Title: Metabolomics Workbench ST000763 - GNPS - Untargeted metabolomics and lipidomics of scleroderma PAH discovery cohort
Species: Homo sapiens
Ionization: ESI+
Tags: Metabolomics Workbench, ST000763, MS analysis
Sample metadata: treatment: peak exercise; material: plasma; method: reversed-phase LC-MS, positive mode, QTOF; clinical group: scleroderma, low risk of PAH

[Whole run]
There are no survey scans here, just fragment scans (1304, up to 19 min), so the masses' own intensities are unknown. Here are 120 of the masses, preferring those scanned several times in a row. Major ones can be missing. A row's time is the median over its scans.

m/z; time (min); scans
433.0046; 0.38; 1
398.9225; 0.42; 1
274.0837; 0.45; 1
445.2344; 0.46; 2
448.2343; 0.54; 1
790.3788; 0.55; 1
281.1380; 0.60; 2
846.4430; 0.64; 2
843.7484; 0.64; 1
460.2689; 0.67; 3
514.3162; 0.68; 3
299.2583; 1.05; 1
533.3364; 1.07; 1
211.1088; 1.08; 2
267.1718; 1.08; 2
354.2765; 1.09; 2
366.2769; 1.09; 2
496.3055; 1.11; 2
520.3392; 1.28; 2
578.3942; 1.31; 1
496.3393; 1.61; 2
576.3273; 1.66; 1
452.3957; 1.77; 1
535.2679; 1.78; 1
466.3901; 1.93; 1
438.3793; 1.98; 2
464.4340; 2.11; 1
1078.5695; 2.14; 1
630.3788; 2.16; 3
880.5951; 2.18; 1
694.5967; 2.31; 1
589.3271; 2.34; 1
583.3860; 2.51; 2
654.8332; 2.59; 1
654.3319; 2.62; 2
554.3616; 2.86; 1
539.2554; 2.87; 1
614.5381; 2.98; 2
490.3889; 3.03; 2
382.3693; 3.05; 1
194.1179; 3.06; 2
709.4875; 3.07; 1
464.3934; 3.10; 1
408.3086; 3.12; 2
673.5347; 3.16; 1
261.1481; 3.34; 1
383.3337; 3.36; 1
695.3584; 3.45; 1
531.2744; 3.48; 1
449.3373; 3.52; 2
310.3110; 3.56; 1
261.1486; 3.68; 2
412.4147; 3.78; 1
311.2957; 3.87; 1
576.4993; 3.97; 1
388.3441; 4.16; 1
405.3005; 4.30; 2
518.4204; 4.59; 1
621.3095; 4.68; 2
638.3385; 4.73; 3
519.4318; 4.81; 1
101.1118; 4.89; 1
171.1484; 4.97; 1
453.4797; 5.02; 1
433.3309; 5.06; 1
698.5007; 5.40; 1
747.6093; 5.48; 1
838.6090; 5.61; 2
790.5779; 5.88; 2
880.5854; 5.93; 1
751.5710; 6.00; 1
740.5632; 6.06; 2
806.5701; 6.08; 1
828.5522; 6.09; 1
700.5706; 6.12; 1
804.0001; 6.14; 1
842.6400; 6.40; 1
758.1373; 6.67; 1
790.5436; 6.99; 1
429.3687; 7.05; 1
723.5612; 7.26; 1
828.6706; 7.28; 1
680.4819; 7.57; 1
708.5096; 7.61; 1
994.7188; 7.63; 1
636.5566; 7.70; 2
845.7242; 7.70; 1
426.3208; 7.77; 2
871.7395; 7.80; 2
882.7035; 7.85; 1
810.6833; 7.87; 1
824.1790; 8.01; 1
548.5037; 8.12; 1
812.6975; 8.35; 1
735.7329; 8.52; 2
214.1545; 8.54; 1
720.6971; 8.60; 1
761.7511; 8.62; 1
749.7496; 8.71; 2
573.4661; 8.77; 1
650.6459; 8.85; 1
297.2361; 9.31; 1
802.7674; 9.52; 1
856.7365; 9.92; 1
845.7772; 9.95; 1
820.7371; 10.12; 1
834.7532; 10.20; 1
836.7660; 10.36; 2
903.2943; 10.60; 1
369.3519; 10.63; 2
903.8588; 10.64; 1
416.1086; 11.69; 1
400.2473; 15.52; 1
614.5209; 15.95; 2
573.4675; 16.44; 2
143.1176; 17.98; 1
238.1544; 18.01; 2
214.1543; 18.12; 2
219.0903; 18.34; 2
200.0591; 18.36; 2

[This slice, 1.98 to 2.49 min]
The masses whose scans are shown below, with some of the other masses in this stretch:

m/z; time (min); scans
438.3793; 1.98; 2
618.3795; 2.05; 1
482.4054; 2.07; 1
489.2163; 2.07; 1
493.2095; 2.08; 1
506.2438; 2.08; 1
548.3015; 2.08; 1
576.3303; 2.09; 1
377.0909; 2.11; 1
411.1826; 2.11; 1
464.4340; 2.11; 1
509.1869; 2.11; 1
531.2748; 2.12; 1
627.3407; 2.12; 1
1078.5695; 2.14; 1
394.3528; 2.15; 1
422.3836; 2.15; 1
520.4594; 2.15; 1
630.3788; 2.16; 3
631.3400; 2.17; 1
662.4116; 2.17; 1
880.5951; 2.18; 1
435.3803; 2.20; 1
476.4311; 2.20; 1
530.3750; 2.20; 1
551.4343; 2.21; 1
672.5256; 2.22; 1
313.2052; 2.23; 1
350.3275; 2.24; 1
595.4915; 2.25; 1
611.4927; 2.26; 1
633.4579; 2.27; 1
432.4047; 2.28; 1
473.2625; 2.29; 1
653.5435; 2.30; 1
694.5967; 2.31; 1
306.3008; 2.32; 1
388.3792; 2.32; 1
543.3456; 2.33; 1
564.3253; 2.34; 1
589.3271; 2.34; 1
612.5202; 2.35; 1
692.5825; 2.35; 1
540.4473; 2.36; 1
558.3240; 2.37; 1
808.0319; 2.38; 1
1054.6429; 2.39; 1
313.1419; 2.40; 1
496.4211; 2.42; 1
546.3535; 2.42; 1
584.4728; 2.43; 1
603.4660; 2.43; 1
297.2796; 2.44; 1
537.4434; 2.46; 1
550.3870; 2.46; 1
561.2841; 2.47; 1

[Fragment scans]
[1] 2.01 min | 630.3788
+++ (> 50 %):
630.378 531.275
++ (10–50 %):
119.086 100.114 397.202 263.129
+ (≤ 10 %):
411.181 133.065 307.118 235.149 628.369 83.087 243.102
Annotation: Ranked ion formulas (unconfirmed): C39H52NO6+, score 0.14. By mass alone: 119.086 C9H11+.

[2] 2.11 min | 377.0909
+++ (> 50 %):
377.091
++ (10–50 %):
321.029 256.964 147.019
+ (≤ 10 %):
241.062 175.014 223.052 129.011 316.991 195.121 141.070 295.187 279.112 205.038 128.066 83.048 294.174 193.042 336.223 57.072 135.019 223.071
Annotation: Reads as iron adduct ion (FeC17H23NO5+). Estimated probability 0.82.

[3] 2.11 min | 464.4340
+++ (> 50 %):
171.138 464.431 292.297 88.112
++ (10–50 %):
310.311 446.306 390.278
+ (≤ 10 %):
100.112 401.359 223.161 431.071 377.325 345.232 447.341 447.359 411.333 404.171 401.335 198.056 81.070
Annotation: By mass alone: 100.112 C6H14N+, 88.112 C5H14N+.

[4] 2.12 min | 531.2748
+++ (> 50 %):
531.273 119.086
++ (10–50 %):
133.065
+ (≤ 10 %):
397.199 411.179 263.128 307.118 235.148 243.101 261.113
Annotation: Ion formula probably C33H39O6+. This ion alone may not settle the call. Estimated probability 0.85.
Fragment ions: 119.086: C9H11+; 133.065: C9H9O+; 235.148: C18H19+; 263.128: C15H19O4+; 307.118: C16H19O6+; 397.199: C24H29O5+; 411.179: C24H27O6+; 531.273: C33H39O6+ (precursor)

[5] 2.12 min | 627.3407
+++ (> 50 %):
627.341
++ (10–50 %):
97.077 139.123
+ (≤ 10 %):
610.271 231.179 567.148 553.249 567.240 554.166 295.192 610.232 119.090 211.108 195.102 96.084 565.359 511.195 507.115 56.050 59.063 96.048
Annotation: By mass alone: 139.123 C8H15N2+, 97.077 C5H9N2+.

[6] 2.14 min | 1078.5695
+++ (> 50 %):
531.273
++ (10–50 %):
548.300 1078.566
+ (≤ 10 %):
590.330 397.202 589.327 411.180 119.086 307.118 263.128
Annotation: Ion formula probably C66H80NO12+. This ion alone may not settle the call. Some main peaks are unassigned, so the spectrum may be mixed.

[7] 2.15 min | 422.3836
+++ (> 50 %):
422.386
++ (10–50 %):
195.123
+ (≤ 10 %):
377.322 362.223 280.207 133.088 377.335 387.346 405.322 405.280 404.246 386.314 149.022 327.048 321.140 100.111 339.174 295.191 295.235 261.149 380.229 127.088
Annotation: Ion formula probably C23H52NO5+. A better scan would help confirm this.

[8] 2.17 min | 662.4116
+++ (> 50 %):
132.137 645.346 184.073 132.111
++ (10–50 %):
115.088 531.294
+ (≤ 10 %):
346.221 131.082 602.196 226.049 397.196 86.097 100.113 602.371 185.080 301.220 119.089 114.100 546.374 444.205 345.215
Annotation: By mass alone: 115.088 C5H11N2O+, 100.113 C6H14N+, 86.097 C5H12N+.

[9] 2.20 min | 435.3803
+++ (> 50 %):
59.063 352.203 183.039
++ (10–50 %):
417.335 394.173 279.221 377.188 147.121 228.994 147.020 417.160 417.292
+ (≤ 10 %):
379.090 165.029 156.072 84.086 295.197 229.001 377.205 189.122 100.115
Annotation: The ion is C23H51N2O5+. This ion alone may not settle the call.

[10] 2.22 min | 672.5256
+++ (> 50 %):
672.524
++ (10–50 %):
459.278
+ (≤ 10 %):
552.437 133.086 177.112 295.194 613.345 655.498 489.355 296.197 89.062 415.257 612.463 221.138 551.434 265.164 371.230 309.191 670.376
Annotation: C34H74NO11+; most likely C34H70O11 as [M+NH4]+. No structure assigned. Estimated probability 0.86. Likely class: Organooxygen compounds.
Structure candidates for C34H70O11 [M+NH4]+, most likely first: CCCCCCCCCCCCCCOCCOCCOCCOCCOCCOCCOCCOCCOCCOCCO 0.35; CCCCCCCCCCCCC(C)OCCOCCOCCOCCOCCOCCOCCOCCOCCOCCO (in silico) 0.05; something else 0.60
Fragment ions: 133.086: C6H13O3+; 177.112: C8H17O4+; 221.138: C10H21O5+; 295.194: C20H25NO+•; 459.278: C20H43O11+; 552.437: C33H60O6+•; 655.498: C34H71O11+ (NH3 lost); 672.524: C34H74NO11+ (precursor)

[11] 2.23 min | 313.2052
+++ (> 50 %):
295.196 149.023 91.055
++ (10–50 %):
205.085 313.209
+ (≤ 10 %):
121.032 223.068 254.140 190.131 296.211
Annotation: Mass differences fit H2O to 295.196. By mass alone: 91.055 C7H7+.

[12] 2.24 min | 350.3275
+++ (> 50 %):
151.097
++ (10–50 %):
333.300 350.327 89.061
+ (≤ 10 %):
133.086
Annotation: Tentatively 2-[2-(2-tridecoxyethoxy)ethoxy]ethanol, CCCCCCCCCCCCCOCCOCCOCCO or a related isomer (C19H40O4, [M+NH4]+). Estimated probability 0.51. Likely class: Organooxygen compounds.
Fragment ions: 151.097: C6H15O4+; 333.300: C19H41O4+ (NH3 lost); 350.327: C19H44NO4+ (precursor)

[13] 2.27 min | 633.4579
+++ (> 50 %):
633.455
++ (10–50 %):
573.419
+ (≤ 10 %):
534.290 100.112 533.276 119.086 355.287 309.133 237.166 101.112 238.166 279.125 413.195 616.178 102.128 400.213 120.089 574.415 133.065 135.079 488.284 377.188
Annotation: Ion formula probably C32H66NaO10+. This ion alone may not settle the call.

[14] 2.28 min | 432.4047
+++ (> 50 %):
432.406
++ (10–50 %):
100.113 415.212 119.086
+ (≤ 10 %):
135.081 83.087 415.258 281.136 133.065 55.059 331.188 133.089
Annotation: Ion formula probably C25H54NO4+. Estimated probability 0.58.
Fragment ions: 83.087: C6H11+; 100.113: C6H14N+; 119.086: C9H11+; 135.081: C9H11O+; 432.406: C25H54NO4+ (precursor)

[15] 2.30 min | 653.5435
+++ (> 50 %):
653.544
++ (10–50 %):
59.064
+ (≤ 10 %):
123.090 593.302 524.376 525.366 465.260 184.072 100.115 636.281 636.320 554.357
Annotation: Ion formula probably C38H73N2O6+. This ion alone may not settle the call.

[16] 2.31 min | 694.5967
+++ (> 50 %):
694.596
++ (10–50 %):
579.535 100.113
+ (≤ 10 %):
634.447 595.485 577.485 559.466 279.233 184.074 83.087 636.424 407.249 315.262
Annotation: Ranked ion formulas (unconfirmed): C42H80NO6+, score 0.62. Under C42H80NO6+: fragment formulas: 579.535 C37H71O4+, 577.485 C36H65O5+, 279.233 C18H31O2+.

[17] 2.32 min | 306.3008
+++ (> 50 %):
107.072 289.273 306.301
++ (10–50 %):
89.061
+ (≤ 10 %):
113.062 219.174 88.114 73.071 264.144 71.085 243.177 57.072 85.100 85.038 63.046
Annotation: Ion formula probably C17H40NO3+. This ion alone may not settle the call.

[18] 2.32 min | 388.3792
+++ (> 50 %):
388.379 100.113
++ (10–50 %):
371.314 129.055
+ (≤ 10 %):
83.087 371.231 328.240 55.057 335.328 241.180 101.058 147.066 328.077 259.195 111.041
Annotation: Ranked ion formulas (unconfirmed): C23H50NO3+, score 0.15. By mass alone: 100.113 C6H14N+.

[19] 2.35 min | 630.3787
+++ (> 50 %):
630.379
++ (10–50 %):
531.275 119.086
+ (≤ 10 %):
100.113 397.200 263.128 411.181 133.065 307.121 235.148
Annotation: Ranked ion formulas (unconfirmed): C39H52NO6+, score 0.19. By mass alone: 119.086 C9H11+, 100.113 C6H14N+.

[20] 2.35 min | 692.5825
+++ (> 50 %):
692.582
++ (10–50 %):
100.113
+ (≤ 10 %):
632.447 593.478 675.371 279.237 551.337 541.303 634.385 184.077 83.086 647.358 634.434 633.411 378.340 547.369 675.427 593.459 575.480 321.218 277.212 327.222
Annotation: By mass alone: 100.113 C6H14N+, 83.086 C6H11+.

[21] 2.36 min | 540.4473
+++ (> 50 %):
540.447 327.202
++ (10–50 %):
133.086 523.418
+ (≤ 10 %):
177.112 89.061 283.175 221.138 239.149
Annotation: C28H62NO8+; most likely C28H58O8 as [M+NH4]+. No structure assigned. Estimated probability 0.87.
Structure candidates for C28H58O8 [M+NH4]+, most likely first: CCCCCCCCCCCCCCOCCOCCOCCOCCOCCOCCOCCO 0.26; CCCCCCCCCCCCC(C)OCCOCCOCCOCCOCCOCCOCCO (in silico) 0.06; something else 0.68
Fragment ions: 283.175: C12H27O7+; 327.202: C14H31O8+; 523.418: C28H59O8+ (NH3 lost); 540.447: C28H62NO8+ (precursor)

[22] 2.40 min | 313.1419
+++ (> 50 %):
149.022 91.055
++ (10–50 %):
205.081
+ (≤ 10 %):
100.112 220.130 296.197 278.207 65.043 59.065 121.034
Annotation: By mass alone: 100.112 C6H14N+, 91.055 C7H7+.

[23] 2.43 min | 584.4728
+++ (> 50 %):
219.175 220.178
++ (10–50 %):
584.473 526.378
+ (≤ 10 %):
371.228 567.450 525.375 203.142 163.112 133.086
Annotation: Tentatively CCCCCCCCCCCCCCOCCOCCOCCOCCOCCOCCOCCOCCO or a related isomer (C30H62O9, [M+NH4]+). Estimated probability 0.67.
Fragment ions: 219.175: C15H23O+; 371.228: C16H35O9+; 567.450: C30H63O9+ (NH3 lost); 584.473: C30H66NO9+ (precursor)

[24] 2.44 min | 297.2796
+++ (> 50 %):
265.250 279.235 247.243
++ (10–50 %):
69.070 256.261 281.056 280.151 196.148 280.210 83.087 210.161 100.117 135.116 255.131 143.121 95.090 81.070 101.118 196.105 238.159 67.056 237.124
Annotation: By mass alone: 83.087 C6H11+, 81.070 C6H9+, 69.070 C5H9+.

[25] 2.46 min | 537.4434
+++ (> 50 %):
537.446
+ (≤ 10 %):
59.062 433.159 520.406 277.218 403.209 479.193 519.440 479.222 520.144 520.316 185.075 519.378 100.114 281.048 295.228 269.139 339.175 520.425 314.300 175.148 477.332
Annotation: Ion formula probably C28H61N2O7+. This ion alone may not settle the call.

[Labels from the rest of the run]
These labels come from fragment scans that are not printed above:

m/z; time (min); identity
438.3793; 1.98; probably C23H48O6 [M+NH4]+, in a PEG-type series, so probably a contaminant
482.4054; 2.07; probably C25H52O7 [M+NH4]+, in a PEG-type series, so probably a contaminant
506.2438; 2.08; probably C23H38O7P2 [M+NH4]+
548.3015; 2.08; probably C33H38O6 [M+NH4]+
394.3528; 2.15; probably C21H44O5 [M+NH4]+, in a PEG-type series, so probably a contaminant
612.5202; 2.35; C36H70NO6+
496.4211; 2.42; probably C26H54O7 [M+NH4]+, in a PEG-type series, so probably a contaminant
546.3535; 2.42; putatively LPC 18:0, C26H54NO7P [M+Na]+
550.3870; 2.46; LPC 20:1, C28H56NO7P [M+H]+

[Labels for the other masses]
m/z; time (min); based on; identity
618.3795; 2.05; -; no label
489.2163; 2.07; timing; probably [M+H]+ of the molecule that gives 506.2438 (C23H38O7P2)
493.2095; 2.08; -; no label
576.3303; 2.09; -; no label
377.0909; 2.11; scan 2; probably an iron adduct ion
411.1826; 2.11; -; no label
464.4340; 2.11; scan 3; no label
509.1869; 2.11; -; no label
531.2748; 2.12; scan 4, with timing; probably [M+H]+ of the molecule that gives 548.3015 (C33H38O6)
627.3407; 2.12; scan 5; no label
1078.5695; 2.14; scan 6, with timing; probably [2M+NH4]+ of the molecule that gives 548.3015 (C33H38O6)
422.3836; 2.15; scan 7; tentatively C23H52NO5+
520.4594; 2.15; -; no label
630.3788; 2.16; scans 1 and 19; no label
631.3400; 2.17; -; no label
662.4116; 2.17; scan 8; no label
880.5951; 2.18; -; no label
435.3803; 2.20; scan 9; probably C23H51N2O5+
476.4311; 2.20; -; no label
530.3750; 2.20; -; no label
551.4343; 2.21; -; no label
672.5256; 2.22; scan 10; probably C34H70O11 [M+NH4]+
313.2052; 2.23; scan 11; no label
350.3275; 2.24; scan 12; tentatively 2-[2-(2-tridecoxyethoxy)ethoxy]ethanol or an isomer, C19H40O4 [M+NH4]+, usually a lab contaminant
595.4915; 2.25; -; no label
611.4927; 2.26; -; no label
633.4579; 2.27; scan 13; tentatively C32H66NaO10+
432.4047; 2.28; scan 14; tentatively C25H54NO4+
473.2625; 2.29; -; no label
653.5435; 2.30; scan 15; tentatively C38H73N2O6+
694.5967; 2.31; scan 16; no label
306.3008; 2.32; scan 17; tentatively C17H40NO3+, in a PEG-type series, so probably a contaminant
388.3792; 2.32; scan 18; no label
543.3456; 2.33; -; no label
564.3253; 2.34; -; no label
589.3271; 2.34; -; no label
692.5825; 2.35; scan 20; no label
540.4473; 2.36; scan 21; probably C28H58O8 [M+NH4]+, in a PEG-type series, so probably a contaminant
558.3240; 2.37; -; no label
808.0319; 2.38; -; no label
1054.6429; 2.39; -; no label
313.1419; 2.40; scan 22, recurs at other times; no label (perhaps background, or a peak's tail)
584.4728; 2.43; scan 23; tentatively CCCCCCCCCCCCCCOCCOCCOCCOCCOCCOCCOCCOCCO or an isomer, C30H62O9 [M+NH4]+, usually a lab contaminant
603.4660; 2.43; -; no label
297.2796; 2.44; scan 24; no label
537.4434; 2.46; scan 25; tentatively C28H61N2O7+
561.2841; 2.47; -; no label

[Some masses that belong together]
- At 2.08 min, 2 masses probably come from one molecule, C23H38O7P2: 506.2438 [M+NH4]+ and 489.2163 [M+H]+.
- At 2.08 min, 3 masses probably come from one molecule, C33H38O6: 548.3015 [M+NH4]+, 531.2748 [M+H]+ and 1078.5695 [2M+NH4]+.